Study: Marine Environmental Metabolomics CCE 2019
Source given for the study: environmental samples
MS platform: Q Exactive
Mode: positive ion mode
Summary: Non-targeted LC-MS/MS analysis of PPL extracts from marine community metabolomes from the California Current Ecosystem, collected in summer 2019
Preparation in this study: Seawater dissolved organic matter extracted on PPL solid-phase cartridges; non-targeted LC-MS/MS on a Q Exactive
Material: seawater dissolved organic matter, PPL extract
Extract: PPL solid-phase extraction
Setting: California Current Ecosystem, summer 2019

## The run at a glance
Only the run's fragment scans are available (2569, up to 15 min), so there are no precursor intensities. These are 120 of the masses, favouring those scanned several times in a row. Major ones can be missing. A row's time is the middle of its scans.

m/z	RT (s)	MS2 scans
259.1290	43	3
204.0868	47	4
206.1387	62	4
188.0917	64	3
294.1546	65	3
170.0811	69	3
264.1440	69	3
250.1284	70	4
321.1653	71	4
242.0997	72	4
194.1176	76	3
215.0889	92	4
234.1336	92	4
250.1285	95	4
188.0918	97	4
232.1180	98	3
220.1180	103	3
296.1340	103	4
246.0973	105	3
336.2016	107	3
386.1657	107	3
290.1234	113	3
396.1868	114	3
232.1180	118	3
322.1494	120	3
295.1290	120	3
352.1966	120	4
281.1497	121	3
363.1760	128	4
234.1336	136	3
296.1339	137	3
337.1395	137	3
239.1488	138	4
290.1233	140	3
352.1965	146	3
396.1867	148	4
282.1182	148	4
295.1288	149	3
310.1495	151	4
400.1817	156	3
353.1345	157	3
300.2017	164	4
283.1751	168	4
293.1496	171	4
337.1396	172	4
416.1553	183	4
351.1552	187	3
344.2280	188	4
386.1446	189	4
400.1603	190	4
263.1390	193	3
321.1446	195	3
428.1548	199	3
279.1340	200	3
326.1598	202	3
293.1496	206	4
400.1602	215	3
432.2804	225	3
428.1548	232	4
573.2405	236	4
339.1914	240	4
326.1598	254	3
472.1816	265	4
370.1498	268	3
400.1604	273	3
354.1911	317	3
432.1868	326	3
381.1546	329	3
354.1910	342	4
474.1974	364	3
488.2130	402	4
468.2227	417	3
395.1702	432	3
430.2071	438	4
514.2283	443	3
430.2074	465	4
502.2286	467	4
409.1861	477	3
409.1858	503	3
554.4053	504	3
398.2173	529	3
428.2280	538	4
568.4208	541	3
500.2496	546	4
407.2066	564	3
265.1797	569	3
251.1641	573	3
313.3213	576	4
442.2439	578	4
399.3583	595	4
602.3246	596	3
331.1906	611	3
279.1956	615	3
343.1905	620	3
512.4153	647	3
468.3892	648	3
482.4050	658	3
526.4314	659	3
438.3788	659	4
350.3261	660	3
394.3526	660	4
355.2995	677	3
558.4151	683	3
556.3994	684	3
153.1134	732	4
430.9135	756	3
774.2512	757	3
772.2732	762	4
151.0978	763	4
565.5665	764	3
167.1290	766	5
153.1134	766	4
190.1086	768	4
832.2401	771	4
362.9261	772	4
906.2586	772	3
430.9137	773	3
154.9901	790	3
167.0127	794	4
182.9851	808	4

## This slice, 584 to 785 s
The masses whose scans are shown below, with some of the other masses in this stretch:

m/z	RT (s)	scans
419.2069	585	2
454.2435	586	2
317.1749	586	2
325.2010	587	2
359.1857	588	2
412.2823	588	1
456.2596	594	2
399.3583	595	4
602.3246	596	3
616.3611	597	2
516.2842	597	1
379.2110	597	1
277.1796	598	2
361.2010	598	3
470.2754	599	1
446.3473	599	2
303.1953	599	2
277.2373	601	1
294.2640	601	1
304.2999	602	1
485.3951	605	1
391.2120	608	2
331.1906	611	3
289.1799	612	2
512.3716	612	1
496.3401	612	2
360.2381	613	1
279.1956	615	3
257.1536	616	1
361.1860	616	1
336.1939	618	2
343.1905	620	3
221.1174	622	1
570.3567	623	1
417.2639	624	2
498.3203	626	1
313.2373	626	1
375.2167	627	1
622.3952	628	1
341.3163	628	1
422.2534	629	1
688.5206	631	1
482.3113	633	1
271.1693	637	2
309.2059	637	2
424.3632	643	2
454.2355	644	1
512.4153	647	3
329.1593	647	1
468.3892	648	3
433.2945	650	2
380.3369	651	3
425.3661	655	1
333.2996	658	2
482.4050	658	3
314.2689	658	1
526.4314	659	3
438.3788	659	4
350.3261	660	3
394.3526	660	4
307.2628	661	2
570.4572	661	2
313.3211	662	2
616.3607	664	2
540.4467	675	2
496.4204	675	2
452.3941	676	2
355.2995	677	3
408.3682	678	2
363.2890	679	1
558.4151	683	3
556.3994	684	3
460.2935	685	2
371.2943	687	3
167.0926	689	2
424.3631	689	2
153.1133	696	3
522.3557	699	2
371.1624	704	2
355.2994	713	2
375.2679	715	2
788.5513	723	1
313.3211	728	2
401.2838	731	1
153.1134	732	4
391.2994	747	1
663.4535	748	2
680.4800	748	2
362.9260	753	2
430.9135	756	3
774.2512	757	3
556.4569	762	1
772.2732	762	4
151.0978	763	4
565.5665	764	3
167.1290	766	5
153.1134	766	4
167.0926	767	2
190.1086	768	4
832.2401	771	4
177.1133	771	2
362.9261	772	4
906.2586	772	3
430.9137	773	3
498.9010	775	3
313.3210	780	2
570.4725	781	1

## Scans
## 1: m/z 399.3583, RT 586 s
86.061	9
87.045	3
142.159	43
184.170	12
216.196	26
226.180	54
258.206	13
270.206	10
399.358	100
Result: Likely formula C23H46N2O3 ([M+H]+, ion C23H47N2O3+).
Peak formulas, by exact mass: 86.061 C4H8NO+; 87.045 C4H7O2+; 142.159 C9H20N+; 184.170 C11H22NO+; 216.196 C12H26NO2+; 226.180 C13H24NO2+; 258.206 C14H28NO3+; 270.206 C15H28NO3+; 399.358 precursor

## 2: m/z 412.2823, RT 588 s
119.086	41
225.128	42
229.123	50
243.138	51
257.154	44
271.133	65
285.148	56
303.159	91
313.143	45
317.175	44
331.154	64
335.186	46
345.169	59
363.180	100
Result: Composition C19H43NO6P+; not identified further. This scan alone may not settle the call.

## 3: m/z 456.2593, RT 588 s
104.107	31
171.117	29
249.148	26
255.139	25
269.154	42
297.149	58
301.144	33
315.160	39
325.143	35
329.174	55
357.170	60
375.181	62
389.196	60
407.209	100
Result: Composition C23H38NO8+; not identified further.
Peak formulas, by exact mass: 171.117 C13H15+; 249.148 C15H21O3+; 325.143 C20H21O4+; 329.174 C20H25O4+; 357.170 C21H25O5+; 375.181 C21H27O6+; 389.196 C22H29O6+; 407.209 C22H31O7+

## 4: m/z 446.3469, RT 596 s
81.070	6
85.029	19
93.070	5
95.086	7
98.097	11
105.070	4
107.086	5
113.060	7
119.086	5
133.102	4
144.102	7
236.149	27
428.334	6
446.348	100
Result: Likely formula C24H47NO6 ([M+H]+, ion C24H48NO6+).
Peak formulas, by exact mass: 81.070 C6H9+; 85.029 C4H5O2+; 93.070 C7H9+; 95.086 C7H11+; 98.097 C6H12N+; 105.070 C8H9+; 107.086 C8H11+; 113.060 C6H9O2+; 119.086 C9H11+; 133.102 C10H13+; 144.102 C7H14NO2+; 236.149 C10H22NO5+; 446.348 precursor

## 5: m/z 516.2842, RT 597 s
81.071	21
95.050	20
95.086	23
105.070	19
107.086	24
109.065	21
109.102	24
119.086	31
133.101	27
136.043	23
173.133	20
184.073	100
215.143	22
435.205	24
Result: Low-mass fragments fit 173.133 C13H17+, 133.101 C10H13+, 119.086 C9H11+, 109.102 C8H13+, 109.065 C7H9O+, 107.086 C8H11+, 105.070 C8H9+, 95.086 C7H11+, 95.050 C6H7O+, 81.071 C6H9+. Ranked ion formulas (unconfirmed): C22H46NO10S+, score 0.12.

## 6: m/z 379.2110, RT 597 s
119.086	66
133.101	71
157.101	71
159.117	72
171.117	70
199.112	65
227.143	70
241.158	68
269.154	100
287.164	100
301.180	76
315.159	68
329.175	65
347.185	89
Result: Likely formula C21H30O6 ([M+H]+, ion C21H31O6+).
Peak formulas, by exact mass: 119.086 C9H11+; 133.101 C10H13+; 157.101 C12H13+; 159.117 C12H15+; 171.117 C13H15+; 199.112 C14H15O+; 227.143 C16H19O+; 241.158 C17H21O+; 269.154 C18H21O2+; 287.164 C18H23O3+ loss of C3H8O3; 301.180 C19H25O3+ loss of C2H6O3; 315.159 C19H23O4+; 329.175 C20H25O4+; 347.185 C20H27O5+ loss of CH4O

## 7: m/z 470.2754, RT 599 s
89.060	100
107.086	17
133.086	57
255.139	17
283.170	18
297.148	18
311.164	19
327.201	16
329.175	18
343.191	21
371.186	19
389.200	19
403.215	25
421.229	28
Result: Tentative composition C24H40NO8+.
Peak formulas, by exact mass: 89.060 C4H9O2+; 107.086 C8H11+; 133.086 C6H13O3+; 255.139 C17H19O2+; 343.191 C21H27O4+; 371.186 C22H27O5+

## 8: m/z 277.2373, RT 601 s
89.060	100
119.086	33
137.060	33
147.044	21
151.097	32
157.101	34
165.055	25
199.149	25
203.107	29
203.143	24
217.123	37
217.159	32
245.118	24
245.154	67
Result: Tentatively 2-[2-(2-nonoxyethoxy)ethoxy]ethanol, CCCCCCCCCOCCOCCOCCO or a related isomer (C15H32O4, [M+H]+).

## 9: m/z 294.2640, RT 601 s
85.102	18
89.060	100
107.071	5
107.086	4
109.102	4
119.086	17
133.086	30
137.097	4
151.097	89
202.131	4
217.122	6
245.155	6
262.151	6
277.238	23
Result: Elutes with scan 8, and the two masses fit one molecule, C15H32O4, as [M+H]+ there and [M+NH4]+ here. The ion is then C15H36NO4+.
Peak formulas, by exact mass: 85.102 C6H13+; 107.071 C4H11O3+; 107.086 C8H11+; 109.102 C8H13+; 119.086 C9H11+; 137.097 C9H13O+; 151.097 C6H15O4+; 277.238 C15H33O4+ loss of NH3
Ranked candidates for C15H32O4 [M+NH4]+: 2-[2-(2-nonoxyethoxy)ethoxy]ethanol, CCCCCCCCCOCCOCCOCCO: 0.45; 2-[2-[2-(7-methyloctoxy)ethoxy]ethoxy]ethanol, CC(C)CCCCCCOCCOCCOCCO: 0.04; not listed: 0.51

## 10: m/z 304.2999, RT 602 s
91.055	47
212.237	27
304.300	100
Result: Composition C21H38N+; not identified further.
Peak formulas, by exact mass: 91.055 C7H7+; 212.237 C14H30N+ loss of C7H8; 304.300 precursor

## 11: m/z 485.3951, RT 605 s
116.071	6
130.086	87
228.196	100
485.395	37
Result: Tentative composition C27H53N2O5+.
Peak formulas, by exact mass: 116.071 C5H10NO2+; 130.086 C6H12NO2+; 228.196 C13H26NO2+; 485.395 precursor

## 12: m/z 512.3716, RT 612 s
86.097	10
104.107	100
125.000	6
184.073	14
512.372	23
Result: Composition C25H55NO7P+; not identified further. Class: Glycerophospholipids.
Peak formulas, by exact mass: 86.097 C5H12N+; 104.107 C5H14NO+; 125.000 C2H6O4P+; 184.073 C5H15NO4P+; 512.372 precursor

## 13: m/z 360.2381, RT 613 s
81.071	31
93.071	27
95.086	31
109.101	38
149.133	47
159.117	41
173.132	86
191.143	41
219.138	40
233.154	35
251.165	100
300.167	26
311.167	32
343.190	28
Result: Likely formula C18H30O6 ([M+NH4]+, ion C18H34NO6+).
Peak formulas, by exact mass: 81.071 C6H9+; 93.071 C7H9+; 95.086 C7H11+; 109.101 C8H13+; 149.133 C11H17+; 159.117 C12H15+; 173.132 C13H17+; 191.143 C13H19O+; 233.154 C15H21O2+; 251.165 C15H23O3+

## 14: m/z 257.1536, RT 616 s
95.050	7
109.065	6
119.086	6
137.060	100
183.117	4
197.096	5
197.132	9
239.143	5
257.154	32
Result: Composition C17H21O2+; not identified further.
Peak formulas, by exact mass: 95.050 C6H7O+; 109.065 C7H9O+; 119.086 C9H11+; 137.060 C8H9O2+; 183.117 C14H15+ loss of C3H6O2; 197.096 C14H13O+ loss of C3H8O; 197.132 C15H17+ loss of C2H4O2; 239.143 C17H19O+ loss of H2O; 257.154 precursor

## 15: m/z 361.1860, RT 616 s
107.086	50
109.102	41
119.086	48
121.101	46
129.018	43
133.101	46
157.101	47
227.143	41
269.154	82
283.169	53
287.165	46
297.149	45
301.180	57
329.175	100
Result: Tentative composition C17H29O8+. The call may need more than this one scan.
Peak formulas, by exact mass: 107.086 C8H11+; 109.102 C8H13+; 119.086 C9H11+; 121.101 C9H13+; 129.018 C5H5O4+; 133.101 C10H13+; 157.101 C12H13+; 227.143 C16H19O+

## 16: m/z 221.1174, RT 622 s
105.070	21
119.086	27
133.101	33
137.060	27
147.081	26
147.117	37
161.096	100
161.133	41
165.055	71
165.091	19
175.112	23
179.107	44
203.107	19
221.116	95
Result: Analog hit: Eremofortin B | C=C(C)C1CC2(C)C(=CC1=O)C1OC1C(O)C2C | [M+H]+ | delta -28.0313 | -C2H4. That gives C13H16O3 ([M+H]+). The link is tentative.
Peak formulas, by exact mass: 105.070 C8H9+; 119.086 C9H11+; 133.101 C10H13+ loss of C3H4O3; 137.060 C8H9O2+ loss of C5H8O; 147.081 C10H11O+ loss of C3H6O2; 147.117 C11H15+ loss of C2H2O3; 161.096 C11H13O+ loss of C2H4O2; 165.055 C9H9O3+ loss of C4H8; 175.112 C12H15O+ loss of CH2O2; 179.107 C11H15O2+ loss of C2H2O; 203.107 C13H15O2+ loss of H2O; 221.116 precursor

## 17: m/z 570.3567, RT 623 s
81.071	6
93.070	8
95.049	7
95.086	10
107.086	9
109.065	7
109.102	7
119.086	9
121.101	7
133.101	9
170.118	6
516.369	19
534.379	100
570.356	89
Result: Tentative composition C30H53NO7P+. This scan alone may not settle the call. Much of the strong signal is not assigned to this ion.

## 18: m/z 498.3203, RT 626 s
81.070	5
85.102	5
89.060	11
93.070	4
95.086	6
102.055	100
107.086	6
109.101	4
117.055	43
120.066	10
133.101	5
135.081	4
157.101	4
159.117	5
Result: Low-mass fragments fit 133.101 C10H13+, 120.066 C4H10NO3+, 117.055 C5H9O3+, 107.086 C8H11+, 102.055 C4H8NO2+, 95.086 C7H11+, 89.060 C4H9O2+, 85.102 C6H13+, 81.070 C6H9+. Ranked ion formulas (unconfirmed): C30H44NO5+, score 0.41.

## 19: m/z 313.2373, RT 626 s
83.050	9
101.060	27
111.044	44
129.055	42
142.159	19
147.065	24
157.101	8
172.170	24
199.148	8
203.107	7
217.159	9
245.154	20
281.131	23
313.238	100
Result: Composition C18H33O4+; not identified further.
Peak formulas, by exact mass: 83.050 C5H7O+; 101.060 C5H9O2+; 111.044 C6H7O2+; 129.055 C6H9O3+; 147.065 C6H11O4+; 157.101 C12H13+; 199.148 C15H19+; 217.159 C15H21O+; 313.238 precursor

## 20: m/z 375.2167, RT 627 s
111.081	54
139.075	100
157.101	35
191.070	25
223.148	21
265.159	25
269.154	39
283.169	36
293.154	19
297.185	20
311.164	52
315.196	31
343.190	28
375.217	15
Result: Composition C22H31O5+; not identified further.
Peak formulas, by exact mass: 111.081 C7H11O+; 139.075 C8H11O2+; 157.101 C12H13+; 191.070 C11H11O3+; 223.148 C17H19+; 265.159 C19H21O+; 269.154 C18H21O2+; 283.169 C19H23O2+ loss of C3H8O3; 293.154 C20H21O2+; 297.185 C20H25O2+ loss of C2H6O3; 311.164 C20H23O3+; 315.196 C20H27O3+ loss of C2H4O2; 343.190 C21H27O4+ loss of CH4O; 375.217 precursor

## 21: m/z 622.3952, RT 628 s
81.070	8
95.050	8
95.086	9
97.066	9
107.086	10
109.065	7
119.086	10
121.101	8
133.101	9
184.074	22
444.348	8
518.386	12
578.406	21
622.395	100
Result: Losses from the precursor: CO2 to 578.406. Ranked ion formulas (unconfirmed): C34H56NO9+, score 0.73. If C34H56NO9+: fragments: 578.406 C33H56NO7+, 518.386 C31H52NO5+, 444.348 C28H46NO3+, 133.101 C10H13+, 121.101 C9H13+, 119.086 C9H11+, 109.065 C7H9O+, 107.086 C8H11+, 97.066 C6H9O+, 95.086 C7H11+, 95.050 C6H7O+, 81.070 C6H9+.

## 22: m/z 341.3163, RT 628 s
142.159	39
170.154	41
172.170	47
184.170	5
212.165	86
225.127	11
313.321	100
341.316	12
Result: Likely formula C20H40N2O2 ([M+H]+, ion C20H41N2O2+).
Peak formulas, by exact mass: 142.159 C9H20N+; 170.154 C10H20NO+; 172.170 C10H22NO+; 184.170 C11H22NO+; 212.165 C12H22NO2+; 313.321 C19H41N2O+ loss of CO; 341.316 precursor

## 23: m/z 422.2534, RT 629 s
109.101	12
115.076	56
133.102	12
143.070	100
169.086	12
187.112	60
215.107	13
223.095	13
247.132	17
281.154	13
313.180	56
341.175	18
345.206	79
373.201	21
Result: Likely formula C23H32O6 ([M+NH4]+, ion C23H36NO6+).
Peak formulas, by exact mass: 109.101 C8H13+; 115.076 C6H11O2+; 133.102 C10H13+; 143.070 C7H11O3+; 169.086 C9H13O3+; 187.112 C13H15O+; 215.107 C14H15O2+; 313.180 C20H25O3+; 341.175 C21H25O4+; 345.206 C21H29O4+ loss of C2H7NO2; 373.201 C22H29O5+

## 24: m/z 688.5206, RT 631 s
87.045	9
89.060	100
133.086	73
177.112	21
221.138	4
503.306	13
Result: Likely formula C34H70O12 ([M+NH4]+, ion C34H74NO12+). Class: Organooxygen compounds.
Peak formulas, by exact mass: 87.045 C4H7O2+; 89.060 C4H9O2+; 133.086 C6H13O3+; 177.112 C8H17O4+; 221.138 C10H21O5+; 503.306 C22H47O12+
Ranked candidates for C34H70O12 [M+NH4]+: CCCCCCCCCCCCOCCOCCOCCOCCOCCOCCOCCOCCOCCOCCOCCO: 0.36; CCCCCCCCCCC(C)OCCOCCOCCOCCOCCOCCOCCOCCOCCOCCOCCO (in silico): 0.04; not listed: 0.60

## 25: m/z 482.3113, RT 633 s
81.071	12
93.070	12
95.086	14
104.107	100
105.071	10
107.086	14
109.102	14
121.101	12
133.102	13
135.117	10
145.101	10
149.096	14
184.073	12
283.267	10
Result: Tentative composition C26H44NO7+. This scan alone may not settle the call.
Peak formulas, by exact mass: 81.071 C6H9+; 93.070 C7H9+; 95.086 C7H11+; 104.107 C5H14NO+; 105.071 C8H9+; 107.086 C8H11+; 109.102 C8H13+; 121.101 C9H13+; 133.102 C10H13+; 135.117 C10H15+; 145.101 C11H13+; 149.096 C10H13O+

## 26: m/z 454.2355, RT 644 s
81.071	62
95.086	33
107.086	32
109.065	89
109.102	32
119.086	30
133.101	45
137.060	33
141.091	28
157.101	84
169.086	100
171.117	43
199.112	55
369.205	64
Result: Low-mass fragments fit 171.117 C13H15+, 157.101 C12H13+, 133.101 C10H13+, 119.086 C9H11+, 109.102 C8H13+, 109.065 C7H9O+, 107.086 C8H11+, 95.086 C7H11+, 81.071 C6H9+.

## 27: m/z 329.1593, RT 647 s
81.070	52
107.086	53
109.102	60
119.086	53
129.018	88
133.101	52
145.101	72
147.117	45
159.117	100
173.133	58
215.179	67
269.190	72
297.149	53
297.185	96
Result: Tentative composition C16H25O7+.
Peak formulas, by exact mass: 81.070 C6H9+; 107.086 C8H11+; 109.102 C8H13+; 119.086 C9H11+; 129.018 C5H5O4+; 133.101 C10H13+; 145.101 C11H13+; 147.117 C11H15+; 159.117 C12H15+; 173.133 C13H17+

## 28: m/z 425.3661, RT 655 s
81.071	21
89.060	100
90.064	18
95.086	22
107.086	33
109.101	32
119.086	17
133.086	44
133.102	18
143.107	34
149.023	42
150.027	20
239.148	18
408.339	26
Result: Tentatively Laureth-5, CCCCCCCCCCCCOCCOCCOCCOCCOCCO or a related isomer (C22H46O6, [M+NH4]+). What was isolated is the M+1 isotope of that ion.

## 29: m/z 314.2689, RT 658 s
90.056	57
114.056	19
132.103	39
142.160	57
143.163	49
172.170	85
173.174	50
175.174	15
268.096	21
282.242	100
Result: Composition C18H36NO3+; not identified further.
Peak formulas, by exact mass: 90.056 C3H8NO2+; 114.056 C5H8NO2+; 132.103 C6H14NO2+; 142.160 C9H20N+; 172.170 C10H22NO+
Ranked candidates for C18H35NO3 [M+H]+: propan-2-yl 2-[dodecanoyl(methyl)amino]acetate, CCCCCCCCCCCC(=O)N(C)CC(=O)OC(C)C: 0.08; methyl 5-(dodecylamino)-5-oxopentanoate, CCCCCCCCCCCCNC(=O)CCCC(=O)OC: 0.07; 2-(pentadecanoylamino)propanoic acid, CCCCCCCCCCCCCCC(=O)NC(C)C(=O)O: 0.03; not listed: 0.82

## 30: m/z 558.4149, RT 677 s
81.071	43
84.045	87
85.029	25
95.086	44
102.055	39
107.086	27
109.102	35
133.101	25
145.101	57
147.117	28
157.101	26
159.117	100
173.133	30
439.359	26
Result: Likely formula C34H55NO5 ([M+H]+, ion C34H56NO5+).
Peak formulas, by exact mass: 81.071 C6H9+; 84.045 C4H6NO+; 85.029 C4H5O2+; 95.086 C7H11+; 102.055 C4H8NO2+; 107.086 C8H11+; 109.102 C8H13+; 133.101 C10H13+; 145.101 C11H13+; 147.117 C11H15+; 157.101 C12H13+; 159.117 C12H15+; 173.133 C13H17+; 439.359 C30H47O2+

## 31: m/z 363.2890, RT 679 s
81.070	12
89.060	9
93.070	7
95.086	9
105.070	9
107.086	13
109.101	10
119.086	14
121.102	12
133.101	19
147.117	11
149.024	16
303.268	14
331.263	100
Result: Likely formula C23H38O3 ([M+H]+, ion C23H39O3+).
Peak formulas, by exact mass: 81.070 C6H9+; 93.070 C7H9+; 95.086 C7H11+; 105.070 C8H9+; 107.086 C8H11+; 109.101 C8H13+; 119.086 C9H11+; 121.102 C9H13+; 133.101 C10H13+; 147.117 C11H15+; 303.268 C21H35O+ loss of C2H4O2; 331.263 C22H35O2+ loss of CH4O

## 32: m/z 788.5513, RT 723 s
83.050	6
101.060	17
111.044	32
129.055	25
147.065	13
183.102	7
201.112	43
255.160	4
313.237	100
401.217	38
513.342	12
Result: Likely formula C42H74O12 ([M+NH4]+, ion C42H78NO12+).
Peak formulas, by exact mass: 83.050 C5H7O+; 101.060 C5H9O2+; 111.044 C6H7O2+; 129.055 C6H9O3+; 147.065 C6H11O4+; 183.102 C10H15O3+; 201.112 C10H17O4+; 255.160 C14H23O4+; 313.237 C18H33O4+; 401.217 C20H33O8+; 513.342 C28H49O8+

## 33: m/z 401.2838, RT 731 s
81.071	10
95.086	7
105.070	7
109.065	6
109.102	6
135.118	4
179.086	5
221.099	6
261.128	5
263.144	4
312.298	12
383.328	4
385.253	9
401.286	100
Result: Low-mass fragments fit 135.118 C10H15+, 109.102 C8H13+, 109.065 C7H9O+, 105.070 C8H9+, 95.086 C7H11+, 81.071 C6H9+.

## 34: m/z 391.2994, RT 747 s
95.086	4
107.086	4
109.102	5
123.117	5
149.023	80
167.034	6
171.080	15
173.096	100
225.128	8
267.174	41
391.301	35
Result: Tentative composition C28H39O+. This scan alone may not settle the call.
Peak formulas, by exact mass: 95.086 C7H11+; 107.086 C8H11+; 109.102 C8H13+; 123.117 C9H15+; 171.080 C12H11O+; 173.096 C12H13O+; 225.128 C16H17O+; 267.174 C19H23O+; 391.301 precursor

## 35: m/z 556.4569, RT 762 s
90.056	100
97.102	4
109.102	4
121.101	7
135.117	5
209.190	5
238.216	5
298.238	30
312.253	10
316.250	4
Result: Likely formula C32H61NO6 ([M+H]+, ion C32H62NO6+).
Peak formulas, by exact mass: 90.056 C3H8NO2+; 97.102 C7H13+; 109.102 C8H13+; 121.101 C9H13+; 135.117 C10H15+; 209.190 C14H25O+; 238.216 C15H28NO+; 298.238 C17H32NO3+; 312.253 C18H34NO3+; 316.250 C17H34NO4+

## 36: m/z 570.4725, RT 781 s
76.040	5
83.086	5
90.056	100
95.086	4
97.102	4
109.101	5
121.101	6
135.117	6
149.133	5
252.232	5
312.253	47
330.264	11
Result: Likely formula C33H63NO6 ([M+H]+, ion C33H64NO6+).
Peak formulas, by exact mass: 76.040 C2H6NO2+; 83.086 C6H11+; 90.056 C3H8NO2+; 95.086 C7H11+; 97.102 C7H13+; 109.101 C8H13+; 121.101 C9H13+; 135.117 C10H15+; 149.133 C11H17+; 252.232 C16H30NO+; 312.253 C18H34NO3+; 330.264 C18H36NO4+
Ranked candidates for C33H63NO6 [M+H]+: COC(=O)CNC(=O)CC(CCCCCCCCCC(C)C)OC(=O)CC(O)CCCCCCCCCC(C)C (in silico): 0.14; CC(C)CCCCCCCCCCC(CC(=O)NCC(=O)O)OC(=O)CC(O)CCCCCCCCCC(C)C (in silico): 0.03; not listed: 0.83

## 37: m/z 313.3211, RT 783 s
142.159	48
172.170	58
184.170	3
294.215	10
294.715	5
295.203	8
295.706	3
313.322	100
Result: Ranked ion formulas (unconfirmed): C19H41N2O+, score 0.54. Top candidate: [M+H]+ of C19H40N2O. If C19H41N2O+: fragments: 184.170 C11H22NO+, 172.170 C10H22NO+, 142.159 C9H20N+.

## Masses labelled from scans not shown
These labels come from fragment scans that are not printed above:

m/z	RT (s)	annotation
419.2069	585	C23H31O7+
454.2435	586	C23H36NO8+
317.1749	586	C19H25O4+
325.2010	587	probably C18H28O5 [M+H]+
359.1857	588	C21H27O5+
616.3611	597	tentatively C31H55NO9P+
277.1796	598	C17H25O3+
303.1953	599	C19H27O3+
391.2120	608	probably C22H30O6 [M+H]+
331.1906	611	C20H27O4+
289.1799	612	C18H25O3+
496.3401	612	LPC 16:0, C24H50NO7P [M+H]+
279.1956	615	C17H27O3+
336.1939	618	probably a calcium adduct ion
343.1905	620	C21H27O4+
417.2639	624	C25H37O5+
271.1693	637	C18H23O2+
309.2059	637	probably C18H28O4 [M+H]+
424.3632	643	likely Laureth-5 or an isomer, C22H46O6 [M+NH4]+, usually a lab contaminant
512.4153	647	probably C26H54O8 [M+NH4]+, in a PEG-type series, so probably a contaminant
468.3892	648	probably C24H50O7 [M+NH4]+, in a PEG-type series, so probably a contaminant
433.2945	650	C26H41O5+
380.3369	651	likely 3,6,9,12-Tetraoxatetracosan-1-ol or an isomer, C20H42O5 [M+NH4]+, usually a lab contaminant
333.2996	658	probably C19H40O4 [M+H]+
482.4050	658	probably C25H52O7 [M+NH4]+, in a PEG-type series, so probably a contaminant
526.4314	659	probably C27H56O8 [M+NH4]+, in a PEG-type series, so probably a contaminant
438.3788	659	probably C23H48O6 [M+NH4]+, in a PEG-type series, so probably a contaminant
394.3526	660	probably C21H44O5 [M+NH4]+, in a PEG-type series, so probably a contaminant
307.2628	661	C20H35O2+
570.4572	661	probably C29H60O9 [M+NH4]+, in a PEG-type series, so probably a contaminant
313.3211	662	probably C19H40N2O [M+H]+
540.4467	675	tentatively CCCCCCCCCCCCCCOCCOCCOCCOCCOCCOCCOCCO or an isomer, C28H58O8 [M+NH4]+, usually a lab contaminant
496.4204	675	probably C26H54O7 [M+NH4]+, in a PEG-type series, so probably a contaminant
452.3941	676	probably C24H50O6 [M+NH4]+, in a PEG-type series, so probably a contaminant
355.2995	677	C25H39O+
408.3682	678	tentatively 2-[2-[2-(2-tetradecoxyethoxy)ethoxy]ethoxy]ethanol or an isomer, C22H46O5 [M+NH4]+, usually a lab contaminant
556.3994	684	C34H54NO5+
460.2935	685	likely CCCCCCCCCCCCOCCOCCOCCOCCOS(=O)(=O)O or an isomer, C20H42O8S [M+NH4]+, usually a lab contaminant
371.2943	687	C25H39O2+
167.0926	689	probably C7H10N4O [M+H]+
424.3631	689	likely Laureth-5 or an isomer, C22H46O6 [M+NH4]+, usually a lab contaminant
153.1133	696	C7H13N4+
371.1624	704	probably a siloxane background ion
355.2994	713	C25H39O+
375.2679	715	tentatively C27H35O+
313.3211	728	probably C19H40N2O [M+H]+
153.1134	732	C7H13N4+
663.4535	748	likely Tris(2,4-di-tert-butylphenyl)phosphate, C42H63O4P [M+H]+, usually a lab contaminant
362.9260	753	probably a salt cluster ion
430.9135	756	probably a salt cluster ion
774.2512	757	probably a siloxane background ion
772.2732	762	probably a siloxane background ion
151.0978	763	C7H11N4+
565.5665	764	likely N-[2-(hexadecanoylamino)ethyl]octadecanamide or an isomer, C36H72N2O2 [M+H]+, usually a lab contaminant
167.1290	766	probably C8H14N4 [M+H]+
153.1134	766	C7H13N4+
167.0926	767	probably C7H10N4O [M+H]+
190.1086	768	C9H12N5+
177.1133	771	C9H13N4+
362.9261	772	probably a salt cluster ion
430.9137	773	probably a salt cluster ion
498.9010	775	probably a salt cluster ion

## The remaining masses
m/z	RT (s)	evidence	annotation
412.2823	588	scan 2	probably C19H43NO6P+
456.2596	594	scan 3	C23H38NO8+
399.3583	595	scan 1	probably C23H46N2O3 [M+H]+
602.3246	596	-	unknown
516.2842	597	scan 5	unknown
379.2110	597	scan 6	probably C21H30O6 [M+H]+
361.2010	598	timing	probably [M+H-H2O]+ of the molecule that gives 379.2110 (C21H30O6)
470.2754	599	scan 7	tentatively C24H40NO8+
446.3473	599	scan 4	probably C24H47NO6 [M+H]+
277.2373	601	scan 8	tentatively 2-[2-(2-nonoxyethoxy)ethoxy]ethanol or an isomer, C15H32O4 [M+H]+, usually a lab contaminant
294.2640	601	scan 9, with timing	probably [M+NH4]+ of the molecule that gives 277.2373 (tentatively 2-[2-(2-nonoxyethoxy)ethoxy]ethanol or an isomer), usually a lab contaminant
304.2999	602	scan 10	C21H38N+
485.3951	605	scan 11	tentatively C27H53N2O5+
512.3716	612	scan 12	C25H55NO7P+
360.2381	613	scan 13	probably C18H30O6 [M+NH4]+
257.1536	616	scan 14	C17H21O2+
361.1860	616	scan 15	tentatively C17H29O8+
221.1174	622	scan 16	probably C13H16O3 [M+H]+
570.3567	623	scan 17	tentatively C30H53NO7P+ (the spectrum may be mixed)
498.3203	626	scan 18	unknown
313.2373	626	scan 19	C18H33O4+
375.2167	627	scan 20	C22H31O5+
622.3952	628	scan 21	unknown
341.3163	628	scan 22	probably C20H40N2O2 [M+H]+
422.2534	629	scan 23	probably C23H32O6 [M+NH4]+
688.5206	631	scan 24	probably C34H70O12 [M+NH4]+, in a PEG-type series, so probably a contaminant
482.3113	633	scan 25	tentatively C26H44NO7+
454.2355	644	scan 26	unknown
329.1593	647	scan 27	tentatively C16H25O7+
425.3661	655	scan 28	perhaps an isotope peak of C22H50NO6+
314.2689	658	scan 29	C18H36NO3+
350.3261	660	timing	probably [M+NH4]+ of the molecule that gives 333.2996 (C19H40O4)
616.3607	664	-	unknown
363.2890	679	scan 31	probably C23H38O3 [M+H]+
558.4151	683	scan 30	probably C34H55NO5 [M+H]+
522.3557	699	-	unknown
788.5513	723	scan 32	probably C42H74O12 [M+NH4]+
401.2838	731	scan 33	unknown
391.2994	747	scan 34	tentatively C28H39O+
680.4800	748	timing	probably [M+NH4]+ of the molecule that gives 663.4535 (likely Tris(2,4-di-tert-butylphenyl)phosphate), usually a lab contaminant
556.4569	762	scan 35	probably C32H61NO6 [M+H]+
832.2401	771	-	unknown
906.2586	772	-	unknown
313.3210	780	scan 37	unknown
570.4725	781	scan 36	probably C33H63NO6 [M+H]+

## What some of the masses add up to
- At 597 s, 2 masses probably come from one molecule, C21H30O6: 379.2110 [M+H]+ and 361.2010 [M+H-H2O]+.
- At 601 s, 2 masses probably come from one molecule, tentatively 2-[2-(2-nonoxyethoxy)ethoxy]ethanol or an isomer (C15H32O4), usually a lab contaminant: 277.2373 [M+H]+ and 294.2640 [M+NH4]+.
- At 658 s, 2 masses probably come from one molecule, C19H40O4: 333.2996 [M+H]+ and 350.3261 [M+NH4]+.
- At 748 s, 2 masses probably come from one molecule, likely Tris(2,4-di-tert-butylphenyl)phosphate (C42H63O4P), usually a lab contaminant: 663.4535 [M+H]+ and 680.4800 [M+NH4]+.